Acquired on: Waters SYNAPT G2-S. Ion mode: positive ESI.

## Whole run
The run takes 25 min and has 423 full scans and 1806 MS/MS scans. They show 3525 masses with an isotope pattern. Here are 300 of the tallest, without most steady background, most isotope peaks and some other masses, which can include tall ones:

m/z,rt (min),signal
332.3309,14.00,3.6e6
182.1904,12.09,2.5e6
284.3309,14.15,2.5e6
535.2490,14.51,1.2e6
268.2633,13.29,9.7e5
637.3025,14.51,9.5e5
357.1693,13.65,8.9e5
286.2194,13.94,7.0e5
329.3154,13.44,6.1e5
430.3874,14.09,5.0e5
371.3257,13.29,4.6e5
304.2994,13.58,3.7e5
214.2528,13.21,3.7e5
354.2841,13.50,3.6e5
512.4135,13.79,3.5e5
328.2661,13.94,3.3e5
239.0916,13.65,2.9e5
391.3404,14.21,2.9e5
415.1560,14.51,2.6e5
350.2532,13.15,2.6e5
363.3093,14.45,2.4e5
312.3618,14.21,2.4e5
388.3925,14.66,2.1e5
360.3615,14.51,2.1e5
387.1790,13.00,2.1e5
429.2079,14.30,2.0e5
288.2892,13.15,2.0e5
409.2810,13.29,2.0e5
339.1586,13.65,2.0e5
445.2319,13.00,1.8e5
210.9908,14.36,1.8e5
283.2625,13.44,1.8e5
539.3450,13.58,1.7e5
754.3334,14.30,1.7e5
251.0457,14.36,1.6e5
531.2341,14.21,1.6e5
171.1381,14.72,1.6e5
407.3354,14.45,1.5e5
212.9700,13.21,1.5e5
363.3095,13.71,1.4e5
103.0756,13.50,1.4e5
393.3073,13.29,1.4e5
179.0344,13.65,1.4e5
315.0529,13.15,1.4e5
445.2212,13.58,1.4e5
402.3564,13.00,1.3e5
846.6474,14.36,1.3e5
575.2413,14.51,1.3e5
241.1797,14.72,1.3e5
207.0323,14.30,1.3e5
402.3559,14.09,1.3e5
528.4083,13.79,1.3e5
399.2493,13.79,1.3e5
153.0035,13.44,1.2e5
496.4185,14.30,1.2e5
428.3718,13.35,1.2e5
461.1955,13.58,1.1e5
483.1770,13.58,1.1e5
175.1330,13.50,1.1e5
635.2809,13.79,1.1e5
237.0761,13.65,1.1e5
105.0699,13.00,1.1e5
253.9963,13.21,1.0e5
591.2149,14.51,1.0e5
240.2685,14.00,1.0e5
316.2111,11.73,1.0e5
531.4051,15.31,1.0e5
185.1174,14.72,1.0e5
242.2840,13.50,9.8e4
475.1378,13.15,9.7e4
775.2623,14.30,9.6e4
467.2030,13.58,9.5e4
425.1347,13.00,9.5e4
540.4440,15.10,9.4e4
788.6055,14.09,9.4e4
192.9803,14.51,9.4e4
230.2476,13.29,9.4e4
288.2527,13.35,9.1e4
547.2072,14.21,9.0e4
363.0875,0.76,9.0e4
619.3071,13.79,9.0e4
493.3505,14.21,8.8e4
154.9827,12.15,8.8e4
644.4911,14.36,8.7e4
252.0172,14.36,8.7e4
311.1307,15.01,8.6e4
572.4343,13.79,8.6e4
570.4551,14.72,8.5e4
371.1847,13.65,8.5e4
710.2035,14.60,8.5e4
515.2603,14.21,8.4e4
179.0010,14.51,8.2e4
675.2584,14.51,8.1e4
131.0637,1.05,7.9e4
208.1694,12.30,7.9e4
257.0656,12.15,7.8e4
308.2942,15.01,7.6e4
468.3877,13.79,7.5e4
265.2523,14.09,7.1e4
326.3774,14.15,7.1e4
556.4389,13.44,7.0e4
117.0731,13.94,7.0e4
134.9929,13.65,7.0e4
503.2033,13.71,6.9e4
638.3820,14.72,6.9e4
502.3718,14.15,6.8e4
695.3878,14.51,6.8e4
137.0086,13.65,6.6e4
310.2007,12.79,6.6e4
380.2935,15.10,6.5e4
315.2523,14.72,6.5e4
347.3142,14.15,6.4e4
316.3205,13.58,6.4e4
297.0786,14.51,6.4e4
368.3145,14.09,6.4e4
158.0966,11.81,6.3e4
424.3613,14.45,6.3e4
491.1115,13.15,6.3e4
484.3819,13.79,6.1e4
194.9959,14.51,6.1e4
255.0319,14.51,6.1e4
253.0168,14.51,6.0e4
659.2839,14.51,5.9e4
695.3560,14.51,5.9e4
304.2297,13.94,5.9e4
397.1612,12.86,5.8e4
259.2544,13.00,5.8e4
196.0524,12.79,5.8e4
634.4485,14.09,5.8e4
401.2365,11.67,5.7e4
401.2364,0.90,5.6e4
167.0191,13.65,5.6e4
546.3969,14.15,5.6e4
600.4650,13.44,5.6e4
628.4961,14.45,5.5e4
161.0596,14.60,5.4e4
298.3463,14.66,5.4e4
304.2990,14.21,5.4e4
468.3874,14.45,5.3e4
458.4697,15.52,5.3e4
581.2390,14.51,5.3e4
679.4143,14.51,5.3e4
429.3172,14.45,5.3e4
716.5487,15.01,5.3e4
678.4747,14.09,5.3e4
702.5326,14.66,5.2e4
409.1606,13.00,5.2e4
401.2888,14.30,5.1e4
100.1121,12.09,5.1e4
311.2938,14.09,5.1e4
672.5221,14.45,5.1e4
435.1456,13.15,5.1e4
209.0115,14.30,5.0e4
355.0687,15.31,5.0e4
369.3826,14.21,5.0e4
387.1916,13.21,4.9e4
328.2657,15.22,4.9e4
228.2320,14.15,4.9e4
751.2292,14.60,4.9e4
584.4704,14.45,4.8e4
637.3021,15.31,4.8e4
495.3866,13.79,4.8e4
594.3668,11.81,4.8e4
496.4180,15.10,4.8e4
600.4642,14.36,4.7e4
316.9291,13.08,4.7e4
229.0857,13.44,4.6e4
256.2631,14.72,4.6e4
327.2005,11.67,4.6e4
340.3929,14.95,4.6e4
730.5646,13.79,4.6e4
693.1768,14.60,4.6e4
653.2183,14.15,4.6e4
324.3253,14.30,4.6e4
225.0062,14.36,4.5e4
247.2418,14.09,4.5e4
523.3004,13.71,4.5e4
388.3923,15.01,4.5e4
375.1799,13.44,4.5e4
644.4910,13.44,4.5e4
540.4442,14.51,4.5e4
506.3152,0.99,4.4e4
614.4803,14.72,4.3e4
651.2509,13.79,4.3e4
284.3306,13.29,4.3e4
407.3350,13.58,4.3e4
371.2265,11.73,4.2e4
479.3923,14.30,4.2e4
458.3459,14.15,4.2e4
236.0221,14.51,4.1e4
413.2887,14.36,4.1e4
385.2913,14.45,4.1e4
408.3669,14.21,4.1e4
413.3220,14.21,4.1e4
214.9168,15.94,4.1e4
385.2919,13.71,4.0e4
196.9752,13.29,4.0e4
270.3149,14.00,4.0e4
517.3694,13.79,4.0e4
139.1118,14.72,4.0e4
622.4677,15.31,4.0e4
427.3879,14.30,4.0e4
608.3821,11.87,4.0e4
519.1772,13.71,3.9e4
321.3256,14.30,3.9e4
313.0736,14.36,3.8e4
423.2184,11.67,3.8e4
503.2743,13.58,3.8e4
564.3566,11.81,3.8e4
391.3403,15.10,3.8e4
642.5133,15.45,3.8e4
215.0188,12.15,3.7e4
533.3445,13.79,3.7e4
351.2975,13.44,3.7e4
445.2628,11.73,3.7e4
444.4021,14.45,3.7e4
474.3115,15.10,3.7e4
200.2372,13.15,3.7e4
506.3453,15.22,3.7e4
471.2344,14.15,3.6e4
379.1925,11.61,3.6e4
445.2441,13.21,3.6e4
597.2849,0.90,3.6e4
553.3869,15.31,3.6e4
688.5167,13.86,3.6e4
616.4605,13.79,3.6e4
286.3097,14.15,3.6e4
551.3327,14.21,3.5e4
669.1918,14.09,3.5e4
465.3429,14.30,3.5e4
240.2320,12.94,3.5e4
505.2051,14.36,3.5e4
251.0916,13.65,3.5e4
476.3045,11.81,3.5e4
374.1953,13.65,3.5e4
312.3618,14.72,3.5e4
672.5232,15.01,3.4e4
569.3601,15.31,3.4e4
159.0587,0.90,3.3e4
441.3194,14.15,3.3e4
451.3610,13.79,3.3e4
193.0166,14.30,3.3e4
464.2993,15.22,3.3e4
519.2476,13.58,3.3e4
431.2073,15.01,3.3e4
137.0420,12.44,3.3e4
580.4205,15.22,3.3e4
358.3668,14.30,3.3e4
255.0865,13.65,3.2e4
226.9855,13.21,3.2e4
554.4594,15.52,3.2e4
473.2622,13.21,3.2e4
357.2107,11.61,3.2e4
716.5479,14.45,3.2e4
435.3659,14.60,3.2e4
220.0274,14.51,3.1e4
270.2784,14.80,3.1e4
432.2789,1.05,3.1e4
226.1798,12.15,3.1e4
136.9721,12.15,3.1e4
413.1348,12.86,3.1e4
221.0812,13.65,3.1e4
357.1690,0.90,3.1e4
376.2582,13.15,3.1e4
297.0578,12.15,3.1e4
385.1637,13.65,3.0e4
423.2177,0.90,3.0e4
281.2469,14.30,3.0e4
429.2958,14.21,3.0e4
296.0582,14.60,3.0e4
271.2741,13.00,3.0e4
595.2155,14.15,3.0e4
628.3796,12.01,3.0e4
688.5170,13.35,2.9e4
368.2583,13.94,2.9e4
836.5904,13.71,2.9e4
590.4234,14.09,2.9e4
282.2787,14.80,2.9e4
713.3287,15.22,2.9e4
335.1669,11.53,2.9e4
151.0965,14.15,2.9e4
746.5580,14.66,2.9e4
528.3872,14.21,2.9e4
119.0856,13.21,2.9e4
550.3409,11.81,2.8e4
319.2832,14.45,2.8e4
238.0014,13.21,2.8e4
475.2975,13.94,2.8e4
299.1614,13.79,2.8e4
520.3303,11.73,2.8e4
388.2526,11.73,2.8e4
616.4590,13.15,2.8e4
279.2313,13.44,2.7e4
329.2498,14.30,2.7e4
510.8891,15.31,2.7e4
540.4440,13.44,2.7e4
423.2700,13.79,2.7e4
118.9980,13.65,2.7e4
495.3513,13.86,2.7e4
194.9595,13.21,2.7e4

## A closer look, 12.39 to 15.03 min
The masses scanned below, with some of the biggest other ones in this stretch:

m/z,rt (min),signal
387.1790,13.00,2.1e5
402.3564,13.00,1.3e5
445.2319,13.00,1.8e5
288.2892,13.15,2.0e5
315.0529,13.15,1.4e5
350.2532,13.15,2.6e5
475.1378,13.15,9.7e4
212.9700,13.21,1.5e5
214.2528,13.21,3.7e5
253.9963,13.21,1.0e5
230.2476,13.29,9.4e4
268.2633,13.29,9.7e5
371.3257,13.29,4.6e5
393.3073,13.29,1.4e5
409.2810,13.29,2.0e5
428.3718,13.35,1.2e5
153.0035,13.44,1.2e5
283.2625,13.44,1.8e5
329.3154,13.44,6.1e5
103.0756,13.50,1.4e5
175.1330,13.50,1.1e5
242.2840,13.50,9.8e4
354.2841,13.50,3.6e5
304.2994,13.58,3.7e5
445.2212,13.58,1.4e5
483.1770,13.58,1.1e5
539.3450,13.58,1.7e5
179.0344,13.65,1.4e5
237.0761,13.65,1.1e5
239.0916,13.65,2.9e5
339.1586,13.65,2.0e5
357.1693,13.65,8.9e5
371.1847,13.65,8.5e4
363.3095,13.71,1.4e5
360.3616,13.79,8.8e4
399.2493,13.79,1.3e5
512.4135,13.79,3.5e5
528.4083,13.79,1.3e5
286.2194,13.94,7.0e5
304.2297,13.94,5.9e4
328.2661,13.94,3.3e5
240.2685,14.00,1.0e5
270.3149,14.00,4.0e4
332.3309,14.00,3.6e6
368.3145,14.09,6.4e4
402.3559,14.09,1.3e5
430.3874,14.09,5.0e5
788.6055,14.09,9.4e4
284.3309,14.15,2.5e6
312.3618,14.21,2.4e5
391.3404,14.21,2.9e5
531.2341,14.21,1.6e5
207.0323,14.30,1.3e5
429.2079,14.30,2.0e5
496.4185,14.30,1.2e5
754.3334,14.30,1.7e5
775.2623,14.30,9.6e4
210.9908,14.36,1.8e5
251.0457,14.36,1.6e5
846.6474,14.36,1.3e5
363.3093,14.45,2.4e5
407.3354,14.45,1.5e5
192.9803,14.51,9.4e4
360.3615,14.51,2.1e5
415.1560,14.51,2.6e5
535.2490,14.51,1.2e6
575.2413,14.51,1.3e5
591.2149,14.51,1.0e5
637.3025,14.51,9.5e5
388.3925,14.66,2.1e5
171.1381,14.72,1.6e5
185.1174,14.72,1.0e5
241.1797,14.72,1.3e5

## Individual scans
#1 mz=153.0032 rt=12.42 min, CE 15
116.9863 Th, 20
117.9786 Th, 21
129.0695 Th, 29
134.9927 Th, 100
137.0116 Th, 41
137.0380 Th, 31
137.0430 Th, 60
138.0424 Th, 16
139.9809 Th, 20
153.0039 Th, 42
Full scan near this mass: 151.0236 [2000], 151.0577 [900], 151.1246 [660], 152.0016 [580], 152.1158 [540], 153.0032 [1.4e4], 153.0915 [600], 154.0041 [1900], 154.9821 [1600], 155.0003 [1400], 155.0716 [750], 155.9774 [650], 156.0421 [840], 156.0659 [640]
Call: Tentative composition C4H9O2S2+. The spectrum may be mixed.

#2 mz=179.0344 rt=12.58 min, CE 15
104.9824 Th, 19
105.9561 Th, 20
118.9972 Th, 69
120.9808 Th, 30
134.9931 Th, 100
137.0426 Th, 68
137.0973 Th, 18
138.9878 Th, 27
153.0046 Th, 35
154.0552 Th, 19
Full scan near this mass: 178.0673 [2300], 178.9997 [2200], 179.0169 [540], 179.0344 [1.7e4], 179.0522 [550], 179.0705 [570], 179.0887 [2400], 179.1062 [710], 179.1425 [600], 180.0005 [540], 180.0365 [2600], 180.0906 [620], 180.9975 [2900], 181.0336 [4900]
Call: Unknown.

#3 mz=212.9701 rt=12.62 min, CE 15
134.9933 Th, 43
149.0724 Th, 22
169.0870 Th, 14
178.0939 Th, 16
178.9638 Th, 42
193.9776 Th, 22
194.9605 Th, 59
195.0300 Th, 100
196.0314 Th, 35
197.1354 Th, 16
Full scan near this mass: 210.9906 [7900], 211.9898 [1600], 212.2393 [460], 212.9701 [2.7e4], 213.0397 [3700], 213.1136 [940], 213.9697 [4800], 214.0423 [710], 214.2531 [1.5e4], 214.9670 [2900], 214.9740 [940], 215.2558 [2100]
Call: Neutral losses: H2O to 194.9605.

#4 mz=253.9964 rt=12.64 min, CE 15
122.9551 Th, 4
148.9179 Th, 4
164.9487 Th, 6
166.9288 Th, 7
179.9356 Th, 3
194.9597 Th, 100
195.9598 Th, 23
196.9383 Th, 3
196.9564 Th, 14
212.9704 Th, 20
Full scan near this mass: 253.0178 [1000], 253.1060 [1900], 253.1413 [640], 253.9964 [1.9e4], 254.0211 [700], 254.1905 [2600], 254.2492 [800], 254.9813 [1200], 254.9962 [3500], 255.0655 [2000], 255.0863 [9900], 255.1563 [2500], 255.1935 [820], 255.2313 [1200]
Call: Reads as inorganic or metal-containing ion.

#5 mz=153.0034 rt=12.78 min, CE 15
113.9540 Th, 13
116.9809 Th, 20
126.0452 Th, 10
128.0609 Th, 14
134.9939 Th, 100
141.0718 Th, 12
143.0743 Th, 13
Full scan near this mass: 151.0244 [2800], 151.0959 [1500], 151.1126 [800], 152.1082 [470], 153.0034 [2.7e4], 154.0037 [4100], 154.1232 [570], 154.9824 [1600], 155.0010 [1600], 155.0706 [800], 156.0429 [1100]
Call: Neutral losses: H2O to 134.9939.

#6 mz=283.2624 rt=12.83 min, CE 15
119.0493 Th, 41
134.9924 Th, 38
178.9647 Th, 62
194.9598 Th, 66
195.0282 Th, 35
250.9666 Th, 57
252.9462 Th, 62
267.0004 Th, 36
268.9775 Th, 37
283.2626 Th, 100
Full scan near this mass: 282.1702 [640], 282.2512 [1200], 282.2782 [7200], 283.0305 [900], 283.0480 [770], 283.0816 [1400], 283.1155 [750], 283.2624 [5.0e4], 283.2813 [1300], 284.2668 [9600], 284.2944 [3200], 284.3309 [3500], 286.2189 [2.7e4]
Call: Tentative composition C18H35O2+. Some main peaks are unassigned, so the spectrum may be mixed.

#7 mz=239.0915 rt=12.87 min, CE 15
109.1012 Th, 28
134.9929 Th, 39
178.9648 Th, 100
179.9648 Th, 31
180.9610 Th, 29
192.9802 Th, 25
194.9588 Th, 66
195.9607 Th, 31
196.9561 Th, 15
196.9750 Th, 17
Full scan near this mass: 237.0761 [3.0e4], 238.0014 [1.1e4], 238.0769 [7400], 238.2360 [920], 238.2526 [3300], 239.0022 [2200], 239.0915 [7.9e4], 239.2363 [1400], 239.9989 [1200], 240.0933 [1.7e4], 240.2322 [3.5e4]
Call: Unknown.

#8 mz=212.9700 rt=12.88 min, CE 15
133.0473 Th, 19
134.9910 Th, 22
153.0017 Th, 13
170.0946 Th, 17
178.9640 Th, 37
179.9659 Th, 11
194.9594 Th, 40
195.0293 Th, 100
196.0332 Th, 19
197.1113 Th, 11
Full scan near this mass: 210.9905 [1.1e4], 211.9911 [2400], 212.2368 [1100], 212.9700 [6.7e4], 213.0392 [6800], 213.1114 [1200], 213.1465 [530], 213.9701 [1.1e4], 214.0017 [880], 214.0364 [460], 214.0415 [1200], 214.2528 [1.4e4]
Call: Neutral losses: H2O to 194.9594.

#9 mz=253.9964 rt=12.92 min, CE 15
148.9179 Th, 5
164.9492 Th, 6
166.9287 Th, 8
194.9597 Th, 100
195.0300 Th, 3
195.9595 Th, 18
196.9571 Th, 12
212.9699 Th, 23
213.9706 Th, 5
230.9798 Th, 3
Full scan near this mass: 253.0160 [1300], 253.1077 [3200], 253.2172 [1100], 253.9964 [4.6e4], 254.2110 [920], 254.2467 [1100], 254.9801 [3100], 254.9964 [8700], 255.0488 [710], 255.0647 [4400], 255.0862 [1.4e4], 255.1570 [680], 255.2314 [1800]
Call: Reads as inorganic or metal-containing ion.

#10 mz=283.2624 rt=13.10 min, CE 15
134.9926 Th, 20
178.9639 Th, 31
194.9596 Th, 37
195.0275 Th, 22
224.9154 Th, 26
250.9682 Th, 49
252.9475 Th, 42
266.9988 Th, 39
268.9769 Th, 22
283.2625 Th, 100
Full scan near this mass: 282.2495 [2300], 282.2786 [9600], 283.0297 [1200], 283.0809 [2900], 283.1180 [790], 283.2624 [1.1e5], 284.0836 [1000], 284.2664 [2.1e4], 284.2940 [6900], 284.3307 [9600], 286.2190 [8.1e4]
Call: Tentative composition C18H35O2+. Some main peaks are unassigned, so the spectrum may be mixed.

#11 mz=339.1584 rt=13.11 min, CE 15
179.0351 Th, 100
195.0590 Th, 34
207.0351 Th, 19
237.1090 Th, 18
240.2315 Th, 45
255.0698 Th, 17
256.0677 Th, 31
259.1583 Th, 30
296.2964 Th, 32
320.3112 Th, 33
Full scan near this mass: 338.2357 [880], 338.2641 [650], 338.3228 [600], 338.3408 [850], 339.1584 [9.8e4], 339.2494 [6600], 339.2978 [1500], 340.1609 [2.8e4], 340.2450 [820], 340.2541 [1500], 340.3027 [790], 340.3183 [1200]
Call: Unassigned.

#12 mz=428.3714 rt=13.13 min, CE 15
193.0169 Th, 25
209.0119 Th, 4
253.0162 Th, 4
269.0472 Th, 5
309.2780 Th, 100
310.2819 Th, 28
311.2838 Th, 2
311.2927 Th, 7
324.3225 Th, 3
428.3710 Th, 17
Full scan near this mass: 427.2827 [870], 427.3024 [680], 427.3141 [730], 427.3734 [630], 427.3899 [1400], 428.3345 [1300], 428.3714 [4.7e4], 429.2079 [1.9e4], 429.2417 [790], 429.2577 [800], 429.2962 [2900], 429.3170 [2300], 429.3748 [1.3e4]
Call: [M]+ of C25H50NO4; a weak lead is CCCCCCCCC=CCCCCCCCC(=O)OCC[N+](C)(CCO)CCO or something close to it.
Peak formulas, by exact mass: 309.2780 C20H37O2+ | 311.2927 C20H39O2+ | 428.3710 C25H50NO4+ precursor

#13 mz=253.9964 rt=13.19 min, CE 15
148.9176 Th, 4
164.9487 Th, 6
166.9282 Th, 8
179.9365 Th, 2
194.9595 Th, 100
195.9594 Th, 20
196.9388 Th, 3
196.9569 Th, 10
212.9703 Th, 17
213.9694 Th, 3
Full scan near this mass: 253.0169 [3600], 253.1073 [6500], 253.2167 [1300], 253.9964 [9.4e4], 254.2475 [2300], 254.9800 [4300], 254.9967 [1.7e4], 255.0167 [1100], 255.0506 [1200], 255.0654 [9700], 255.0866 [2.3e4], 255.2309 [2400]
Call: Reads as inorganic or metal-containing ion.

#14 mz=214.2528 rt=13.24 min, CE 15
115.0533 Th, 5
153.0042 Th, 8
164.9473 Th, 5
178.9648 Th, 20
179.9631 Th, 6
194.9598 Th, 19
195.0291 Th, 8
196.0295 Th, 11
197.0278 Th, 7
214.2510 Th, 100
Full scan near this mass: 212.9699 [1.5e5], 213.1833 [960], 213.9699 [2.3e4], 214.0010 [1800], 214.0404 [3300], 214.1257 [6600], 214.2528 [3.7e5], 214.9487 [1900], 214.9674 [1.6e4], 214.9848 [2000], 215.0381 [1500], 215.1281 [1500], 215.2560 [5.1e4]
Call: No confident match or formula.

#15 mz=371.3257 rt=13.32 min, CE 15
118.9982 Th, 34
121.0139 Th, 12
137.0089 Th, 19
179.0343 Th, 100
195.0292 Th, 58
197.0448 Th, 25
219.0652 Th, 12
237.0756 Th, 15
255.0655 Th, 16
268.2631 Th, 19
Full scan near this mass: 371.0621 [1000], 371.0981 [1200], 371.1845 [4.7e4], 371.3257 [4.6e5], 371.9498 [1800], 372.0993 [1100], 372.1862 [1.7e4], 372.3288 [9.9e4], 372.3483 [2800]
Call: Tentative composition C21H43N2O3+. Some main peaks are unassigned, so the spectrum may be mixed.

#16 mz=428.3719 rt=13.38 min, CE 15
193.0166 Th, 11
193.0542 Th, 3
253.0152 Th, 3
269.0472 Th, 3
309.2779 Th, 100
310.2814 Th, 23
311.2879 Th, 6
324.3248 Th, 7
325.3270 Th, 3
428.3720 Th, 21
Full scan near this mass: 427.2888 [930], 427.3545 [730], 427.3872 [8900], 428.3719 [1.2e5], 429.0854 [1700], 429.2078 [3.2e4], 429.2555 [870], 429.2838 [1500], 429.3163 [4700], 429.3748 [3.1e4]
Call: [M]+ of C25H50NO4; a weak lead is CCCCCCCCC=CCCCCCCCC(=O)OCC[N+](C)(CCO)CCO or something close to it.
Peak formulas, by exact mass: 309.2779 C20H37O2+ | 324.3248 C21H42NO+ | 428.3720 C25H50NO4+ precursor

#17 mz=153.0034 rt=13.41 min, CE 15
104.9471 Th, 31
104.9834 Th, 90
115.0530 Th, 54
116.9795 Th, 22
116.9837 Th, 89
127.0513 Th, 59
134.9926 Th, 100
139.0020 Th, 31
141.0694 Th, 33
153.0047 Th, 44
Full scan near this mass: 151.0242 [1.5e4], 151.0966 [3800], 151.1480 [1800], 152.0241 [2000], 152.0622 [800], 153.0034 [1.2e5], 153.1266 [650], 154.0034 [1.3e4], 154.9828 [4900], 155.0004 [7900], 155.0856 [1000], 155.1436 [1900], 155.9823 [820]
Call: Ion C4H9O2S2+, likely [M+H]+ of C4H8O2S2; structure open.

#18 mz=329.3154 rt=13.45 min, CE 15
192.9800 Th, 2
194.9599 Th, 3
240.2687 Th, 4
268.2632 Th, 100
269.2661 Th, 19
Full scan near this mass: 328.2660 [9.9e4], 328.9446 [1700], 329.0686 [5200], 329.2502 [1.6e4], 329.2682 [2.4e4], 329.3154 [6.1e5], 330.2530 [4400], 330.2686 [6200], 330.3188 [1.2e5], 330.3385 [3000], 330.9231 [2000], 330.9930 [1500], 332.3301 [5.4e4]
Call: [M+H]+ of C19H40N2O2; a weak lead is N,N-dimethyl-3-(tetradecanoylamino)propan-1-amine oxide, CCCCCCCCCCCCCC(=O)NCCC[N+](C)(C)[O-] or something close to it. Class: Fatty Acyls.
Candidates for C19H40N2O2 [M+H]+, with the chance of each: N,N-dimethyl-3-(tetradecanoylamino)propan-1-amine oxide, CCCCCCCCCCCCCC(=O)NCCC[N+](C)(C)[O-] (48%) | none of these (52%)
Peak formulas, by exact mass: 240.2687 C16H34N+ (loss of C3H7NO2) | 268.2632 C17H34NO+ (loss of C2H7NO)

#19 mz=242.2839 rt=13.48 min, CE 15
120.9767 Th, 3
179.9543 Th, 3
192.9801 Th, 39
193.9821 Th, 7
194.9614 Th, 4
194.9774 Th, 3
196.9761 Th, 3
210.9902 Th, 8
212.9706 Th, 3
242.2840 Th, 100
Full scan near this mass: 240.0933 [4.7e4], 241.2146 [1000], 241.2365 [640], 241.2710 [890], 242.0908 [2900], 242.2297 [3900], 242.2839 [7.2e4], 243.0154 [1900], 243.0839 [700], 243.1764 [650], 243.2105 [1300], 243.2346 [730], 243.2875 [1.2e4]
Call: Tentative composition C16H36N+.

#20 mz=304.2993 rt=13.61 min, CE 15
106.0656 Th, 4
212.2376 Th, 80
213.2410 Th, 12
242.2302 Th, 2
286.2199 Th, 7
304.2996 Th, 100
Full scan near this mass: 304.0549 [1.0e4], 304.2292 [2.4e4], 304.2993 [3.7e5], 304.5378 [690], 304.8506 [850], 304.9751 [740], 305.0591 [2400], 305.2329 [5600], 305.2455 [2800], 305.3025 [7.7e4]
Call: [M]+ of C21H38N; a weak lead is Benzododecinium, CCCCCCCCCCCC[N+](C)(C)Cc1ccccc1 or something close to it. Class: Benzene and substituted derivatives.
Peak formulas, by exact mass: 106.0656 C7H8N+ | 212.2376 C14H30N+ (loss of C7H8) | 304.2996 C21H38N+ precursor

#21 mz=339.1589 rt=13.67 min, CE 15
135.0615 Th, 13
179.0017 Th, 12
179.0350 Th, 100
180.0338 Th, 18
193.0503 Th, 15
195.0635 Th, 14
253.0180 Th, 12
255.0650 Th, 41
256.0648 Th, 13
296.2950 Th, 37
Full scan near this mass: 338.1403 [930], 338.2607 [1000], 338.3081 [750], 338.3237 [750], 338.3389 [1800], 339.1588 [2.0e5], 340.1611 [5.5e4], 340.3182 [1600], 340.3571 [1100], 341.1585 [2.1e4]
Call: Tentative composition C21H23O4+.
Candidates for C21H22O4 [M+H]+, with the chance of each: Tephrinone, COc1cc(O)c2c(c1CC=C(C)C)OC(c1ccccc1)CC2=O (18%) | CC(C)=CCc1c(O)c(C)c2c(c1O)C(=O)CC(c1ccccc1)O2 (3%) | none of these (79%)
Peak formulas, by exact mass: 179.0350 C9H7O4+ | 193.0503 C10H9O4+ | 255.0650 C15H11O4+ (loss of C6H12)

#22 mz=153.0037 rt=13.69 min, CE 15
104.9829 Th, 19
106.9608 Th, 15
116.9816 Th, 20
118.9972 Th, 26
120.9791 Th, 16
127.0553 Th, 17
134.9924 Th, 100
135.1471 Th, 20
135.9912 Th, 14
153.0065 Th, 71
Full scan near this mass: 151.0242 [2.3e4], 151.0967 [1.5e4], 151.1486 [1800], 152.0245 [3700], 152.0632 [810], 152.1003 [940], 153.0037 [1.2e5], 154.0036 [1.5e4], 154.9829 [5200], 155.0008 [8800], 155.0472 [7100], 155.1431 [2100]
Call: Neutral losses: CH4O to 120.9791. Candidate ion formulas, none certain: C4H9O2S2+ 0.11.

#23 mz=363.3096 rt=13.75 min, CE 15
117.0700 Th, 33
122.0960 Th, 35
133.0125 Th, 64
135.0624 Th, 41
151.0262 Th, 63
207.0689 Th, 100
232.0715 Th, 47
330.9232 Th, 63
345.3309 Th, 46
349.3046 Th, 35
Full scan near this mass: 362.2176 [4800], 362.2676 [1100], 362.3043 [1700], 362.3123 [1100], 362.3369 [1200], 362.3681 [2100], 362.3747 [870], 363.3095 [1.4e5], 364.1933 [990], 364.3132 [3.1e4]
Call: Not annotated.

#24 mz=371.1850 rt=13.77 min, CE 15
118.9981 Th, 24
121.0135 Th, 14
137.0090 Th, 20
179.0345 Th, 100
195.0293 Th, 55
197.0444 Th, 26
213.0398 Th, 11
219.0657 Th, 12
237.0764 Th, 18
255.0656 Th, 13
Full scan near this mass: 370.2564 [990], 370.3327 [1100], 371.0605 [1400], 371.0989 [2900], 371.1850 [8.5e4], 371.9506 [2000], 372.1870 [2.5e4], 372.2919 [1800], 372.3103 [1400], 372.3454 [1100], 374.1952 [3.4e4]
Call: Candidate ion formulas, none certain: C22H27O5+ 0.59. Under C22H27O5+: assigned ions: 255.0656 C15H11O4+, 237.0764 C12H13O5+, 219.0657 C12H11O4+, 197.0444 C9H9O5+, 195.0293 C9H7O5+, 179.0345 C9H7O4+, 121.0135 C3H5O5+, 118.9981 C3H3O5+.

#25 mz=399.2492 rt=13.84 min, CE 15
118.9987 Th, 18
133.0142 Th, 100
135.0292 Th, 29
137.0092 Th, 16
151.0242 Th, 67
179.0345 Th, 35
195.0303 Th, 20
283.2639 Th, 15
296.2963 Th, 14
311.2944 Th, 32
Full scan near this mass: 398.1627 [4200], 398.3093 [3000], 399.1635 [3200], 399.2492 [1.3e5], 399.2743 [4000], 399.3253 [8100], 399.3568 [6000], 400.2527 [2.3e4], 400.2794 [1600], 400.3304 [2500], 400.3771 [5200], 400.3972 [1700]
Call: Candidate ion formulas, none certain: C18H40O7P+ 0.47.

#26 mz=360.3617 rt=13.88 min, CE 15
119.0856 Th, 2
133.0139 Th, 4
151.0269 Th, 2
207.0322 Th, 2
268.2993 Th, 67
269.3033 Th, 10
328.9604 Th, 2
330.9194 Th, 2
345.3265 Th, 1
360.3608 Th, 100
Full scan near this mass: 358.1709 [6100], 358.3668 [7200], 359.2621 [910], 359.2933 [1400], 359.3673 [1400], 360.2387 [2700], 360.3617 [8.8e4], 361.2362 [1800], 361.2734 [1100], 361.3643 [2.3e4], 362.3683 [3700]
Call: [M]+ of C25H46N; a weak lead is Cetalkonium, CCCCCCCCCCCCCCCC[N+](C)(C)Cc1ccccc1 or something close to it. Class: Benzene and substituted derivatives.
Peak formulas, by exact mass: 268.2993 C18H38N+ (loss of C7H8) | 360.3608 C25H46N+ precursor

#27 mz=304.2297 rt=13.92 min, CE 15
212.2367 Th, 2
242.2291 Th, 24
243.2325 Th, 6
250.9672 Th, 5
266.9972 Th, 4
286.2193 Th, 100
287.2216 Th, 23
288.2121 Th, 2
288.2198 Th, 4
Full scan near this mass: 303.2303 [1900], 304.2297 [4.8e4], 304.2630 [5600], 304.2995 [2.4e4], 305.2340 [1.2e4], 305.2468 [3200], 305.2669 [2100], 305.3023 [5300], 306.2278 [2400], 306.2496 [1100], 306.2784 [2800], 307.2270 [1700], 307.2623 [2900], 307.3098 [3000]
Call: Neutral losses: H2O to 286.2193. Candidate ion formulas, none certain: C16H34NO2S+ 0.44.

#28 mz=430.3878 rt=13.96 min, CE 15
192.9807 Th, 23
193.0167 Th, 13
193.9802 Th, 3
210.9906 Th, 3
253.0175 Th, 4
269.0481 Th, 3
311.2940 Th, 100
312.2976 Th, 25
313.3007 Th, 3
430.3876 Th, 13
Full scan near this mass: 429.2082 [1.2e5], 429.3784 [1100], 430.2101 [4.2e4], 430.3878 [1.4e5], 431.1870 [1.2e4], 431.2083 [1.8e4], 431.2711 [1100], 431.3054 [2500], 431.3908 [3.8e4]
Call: Candidate ion formulas, none certain: C25H52NO4+ 0.31.

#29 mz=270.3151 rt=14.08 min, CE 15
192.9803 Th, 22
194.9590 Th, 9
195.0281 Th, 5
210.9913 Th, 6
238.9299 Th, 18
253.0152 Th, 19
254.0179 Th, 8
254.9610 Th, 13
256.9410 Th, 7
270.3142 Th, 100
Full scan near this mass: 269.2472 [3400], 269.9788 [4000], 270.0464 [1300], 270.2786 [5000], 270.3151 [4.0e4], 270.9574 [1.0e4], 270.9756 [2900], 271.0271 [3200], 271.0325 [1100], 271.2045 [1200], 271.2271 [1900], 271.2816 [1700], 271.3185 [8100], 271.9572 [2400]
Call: Tentative composition C18H40N+.

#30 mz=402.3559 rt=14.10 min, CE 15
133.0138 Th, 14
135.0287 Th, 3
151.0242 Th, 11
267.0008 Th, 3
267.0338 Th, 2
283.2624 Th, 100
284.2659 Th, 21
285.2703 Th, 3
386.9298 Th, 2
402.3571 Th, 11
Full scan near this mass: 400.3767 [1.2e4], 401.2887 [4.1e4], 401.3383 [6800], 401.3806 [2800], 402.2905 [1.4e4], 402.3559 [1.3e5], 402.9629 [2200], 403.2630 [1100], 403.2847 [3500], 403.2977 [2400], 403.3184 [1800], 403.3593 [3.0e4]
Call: Candidate ion formulas, none certain: C23H48NO4+ 0.30.

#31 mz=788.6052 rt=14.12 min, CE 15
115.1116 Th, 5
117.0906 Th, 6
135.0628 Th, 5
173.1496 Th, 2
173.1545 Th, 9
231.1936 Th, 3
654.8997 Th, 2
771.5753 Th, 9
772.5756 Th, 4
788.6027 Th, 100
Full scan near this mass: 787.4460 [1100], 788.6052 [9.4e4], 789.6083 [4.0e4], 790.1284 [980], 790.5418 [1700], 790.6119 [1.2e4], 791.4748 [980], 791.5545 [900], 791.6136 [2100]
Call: Tentative composition C44H85NO8P+. What was isolated is the M+2 isotope of that ion.

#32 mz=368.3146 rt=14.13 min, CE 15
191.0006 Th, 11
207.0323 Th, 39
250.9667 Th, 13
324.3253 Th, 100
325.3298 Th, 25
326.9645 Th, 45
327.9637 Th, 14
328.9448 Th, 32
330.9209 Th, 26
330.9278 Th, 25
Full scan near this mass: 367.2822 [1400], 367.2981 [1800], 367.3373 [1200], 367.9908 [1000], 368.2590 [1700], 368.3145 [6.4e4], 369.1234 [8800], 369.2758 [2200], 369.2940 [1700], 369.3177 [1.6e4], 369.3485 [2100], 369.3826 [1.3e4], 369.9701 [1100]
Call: Tentative composition C22H42NO3+. Some main peaks are unassigned, so the spectrum may be mixed.

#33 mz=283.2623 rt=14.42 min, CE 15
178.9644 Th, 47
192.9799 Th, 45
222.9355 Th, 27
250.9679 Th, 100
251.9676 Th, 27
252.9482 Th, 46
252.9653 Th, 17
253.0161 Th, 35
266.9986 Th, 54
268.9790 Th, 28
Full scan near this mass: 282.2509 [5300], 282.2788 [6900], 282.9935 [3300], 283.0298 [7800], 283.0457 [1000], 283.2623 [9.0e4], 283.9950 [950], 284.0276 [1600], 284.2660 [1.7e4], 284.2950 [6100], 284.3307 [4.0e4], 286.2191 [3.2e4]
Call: Tentative composition C18H35O2+. Some main peaks are unassigned, so the spectrum may be mixed.

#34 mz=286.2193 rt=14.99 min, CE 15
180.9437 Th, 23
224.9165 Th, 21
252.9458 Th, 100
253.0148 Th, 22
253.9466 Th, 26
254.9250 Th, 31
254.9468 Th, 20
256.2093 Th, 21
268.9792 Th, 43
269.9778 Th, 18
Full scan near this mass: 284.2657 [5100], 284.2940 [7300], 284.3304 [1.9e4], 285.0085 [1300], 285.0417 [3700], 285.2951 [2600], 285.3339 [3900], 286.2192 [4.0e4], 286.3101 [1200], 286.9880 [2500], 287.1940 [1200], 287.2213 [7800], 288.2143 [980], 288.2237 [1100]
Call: Neutral losses: CH2O to 256.2093.

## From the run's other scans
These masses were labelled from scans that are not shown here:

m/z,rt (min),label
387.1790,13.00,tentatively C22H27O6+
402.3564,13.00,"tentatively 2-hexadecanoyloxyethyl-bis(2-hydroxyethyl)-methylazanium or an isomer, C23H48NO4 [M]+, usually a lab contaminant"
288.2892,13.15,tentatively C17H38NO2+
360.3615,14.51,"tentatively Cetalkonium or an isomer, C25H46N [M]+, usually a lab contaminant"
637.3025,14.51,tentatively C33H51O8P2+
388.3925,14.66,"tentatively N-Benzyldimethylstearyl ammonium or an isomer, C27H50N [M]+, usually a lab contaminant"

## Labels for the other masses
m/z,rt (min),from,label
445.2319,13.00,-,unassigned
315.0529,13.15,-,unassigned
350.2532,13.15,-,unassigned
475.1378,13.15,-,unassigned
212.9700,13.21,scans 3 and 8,unassigned
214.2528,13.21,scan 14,unassigned
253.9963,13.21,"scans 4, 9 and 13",probably an inorganic or metal-containing ion
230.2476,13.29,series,"likely an ethoxylated polymer, one of a series 44.026 Da apart in neutral mass"
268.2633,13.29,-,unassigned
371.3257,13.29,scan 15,"tentatively C21H43N2O3+ (the spectrum may be mixed), which with 393.3073 and 409.2810 fits [M+H]+ of C21H42N2O3"
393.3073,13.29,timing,probably [M+Na]+ of the molecule that gives 371.3257 (tentatively C21H42N2O3)
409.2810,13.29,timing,probably [M+K]+ of the molecule that gives 371.3257 (tentatively C21H42N2O3)
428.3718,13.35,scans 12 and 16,"tentatively CCCCCCCCC=CCCCCCCCC(=O)OCC[N+](C)(CCO)CCO or an isomer, C25H50NO4 [M]+, usually a lab contaminant"
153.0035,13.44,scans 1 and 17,probably C4H8O2S2 [M+H]+
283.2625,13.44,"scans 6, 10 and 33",tentatively C18H35O2+ (the spectrum may be mixed)
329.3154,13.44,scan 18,"tentatively N,N-dimethyl-3-(tetradecanoylamino)propan-1-amine oxide or an isomer, C19H40N2O2 [M+H]+, usually a lab contaminant"
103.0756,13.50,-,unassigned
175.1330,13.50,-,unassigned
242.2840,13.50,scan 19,tentatively C16H36N+
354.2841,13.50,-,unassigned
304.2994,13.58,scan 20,"tentatively Benzododecinium or an isomer, C21H38N [M]+, usually a lab contaminant"
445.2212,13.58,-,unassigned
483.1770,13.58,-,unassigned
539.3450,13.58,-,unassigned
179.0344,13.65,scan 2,unassigned
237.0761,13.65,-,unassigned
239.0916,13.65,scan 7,unassigned
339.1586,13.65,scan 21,tentatively C21H23O4+
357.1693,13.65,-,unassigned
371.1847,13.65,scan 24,unassigned
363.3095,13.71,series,"likely an ethoxylated polymer, one of a series 44.026 Da apart in neutral mass"
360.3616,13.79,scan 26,"tentatively Cetalkonium or an isomer, C25H46N [M]+, usually a lab contaminant"
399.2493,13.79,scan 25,unassigned
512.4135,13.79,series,"likely an ethoxylated polymer, one of a series 44.026 Da apart in neutral mass"
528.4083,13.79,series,"likely an ethoxylated polymer, one of a series 44.026 Da apart in neutral mass"
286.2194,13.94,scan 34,unassigned
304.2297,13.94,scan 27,unassigned
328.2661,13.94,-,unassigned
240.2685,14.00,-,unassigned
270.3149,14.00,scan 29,tentatively C18H40N+
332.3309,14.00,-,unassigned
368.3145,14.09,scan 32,tentatively C22H42NO3+ (the spectrum may be mixed)
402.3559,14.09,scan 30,unassigned
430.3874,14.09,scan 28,unassigned
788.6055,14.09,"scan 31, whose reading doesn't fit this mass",unassigned
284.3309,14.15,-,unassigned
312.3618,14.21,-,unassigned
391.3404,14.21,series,"likely an ethoxylated polymer, one of a series 44.026 Da apart in neutral mass"
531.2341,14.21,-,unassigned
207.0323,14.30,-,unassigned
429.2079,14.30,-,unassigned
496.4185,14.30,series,"likely an ethoxylated polymer, one of a series 44.026 Da apart in neutral mass"
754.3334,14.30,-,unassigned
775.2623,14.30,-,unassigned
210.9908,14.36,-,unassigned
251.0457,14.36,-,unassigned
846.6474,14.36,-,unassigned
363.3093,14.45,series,"likely an ethoxylated polymer, one of a series 44.026 Da apart in neutral mass"
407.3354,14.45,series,"likely an ethoxylated polymer, one of a series 44.026 Da apart in neutral mass"
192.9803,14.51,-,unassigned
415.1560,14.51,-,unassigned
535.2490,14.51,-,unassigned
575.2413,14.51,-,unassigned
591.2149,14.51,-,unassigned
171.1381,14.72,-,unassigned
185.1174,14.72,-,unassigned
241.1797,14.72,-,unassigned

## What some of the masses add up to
- At 13.29 min, 3 masses probably come from one molecule, C21H42N2O3: 371.3257 [M+H]+, 393.3073 [M+Na]+ and 409.2810 [M+K]+.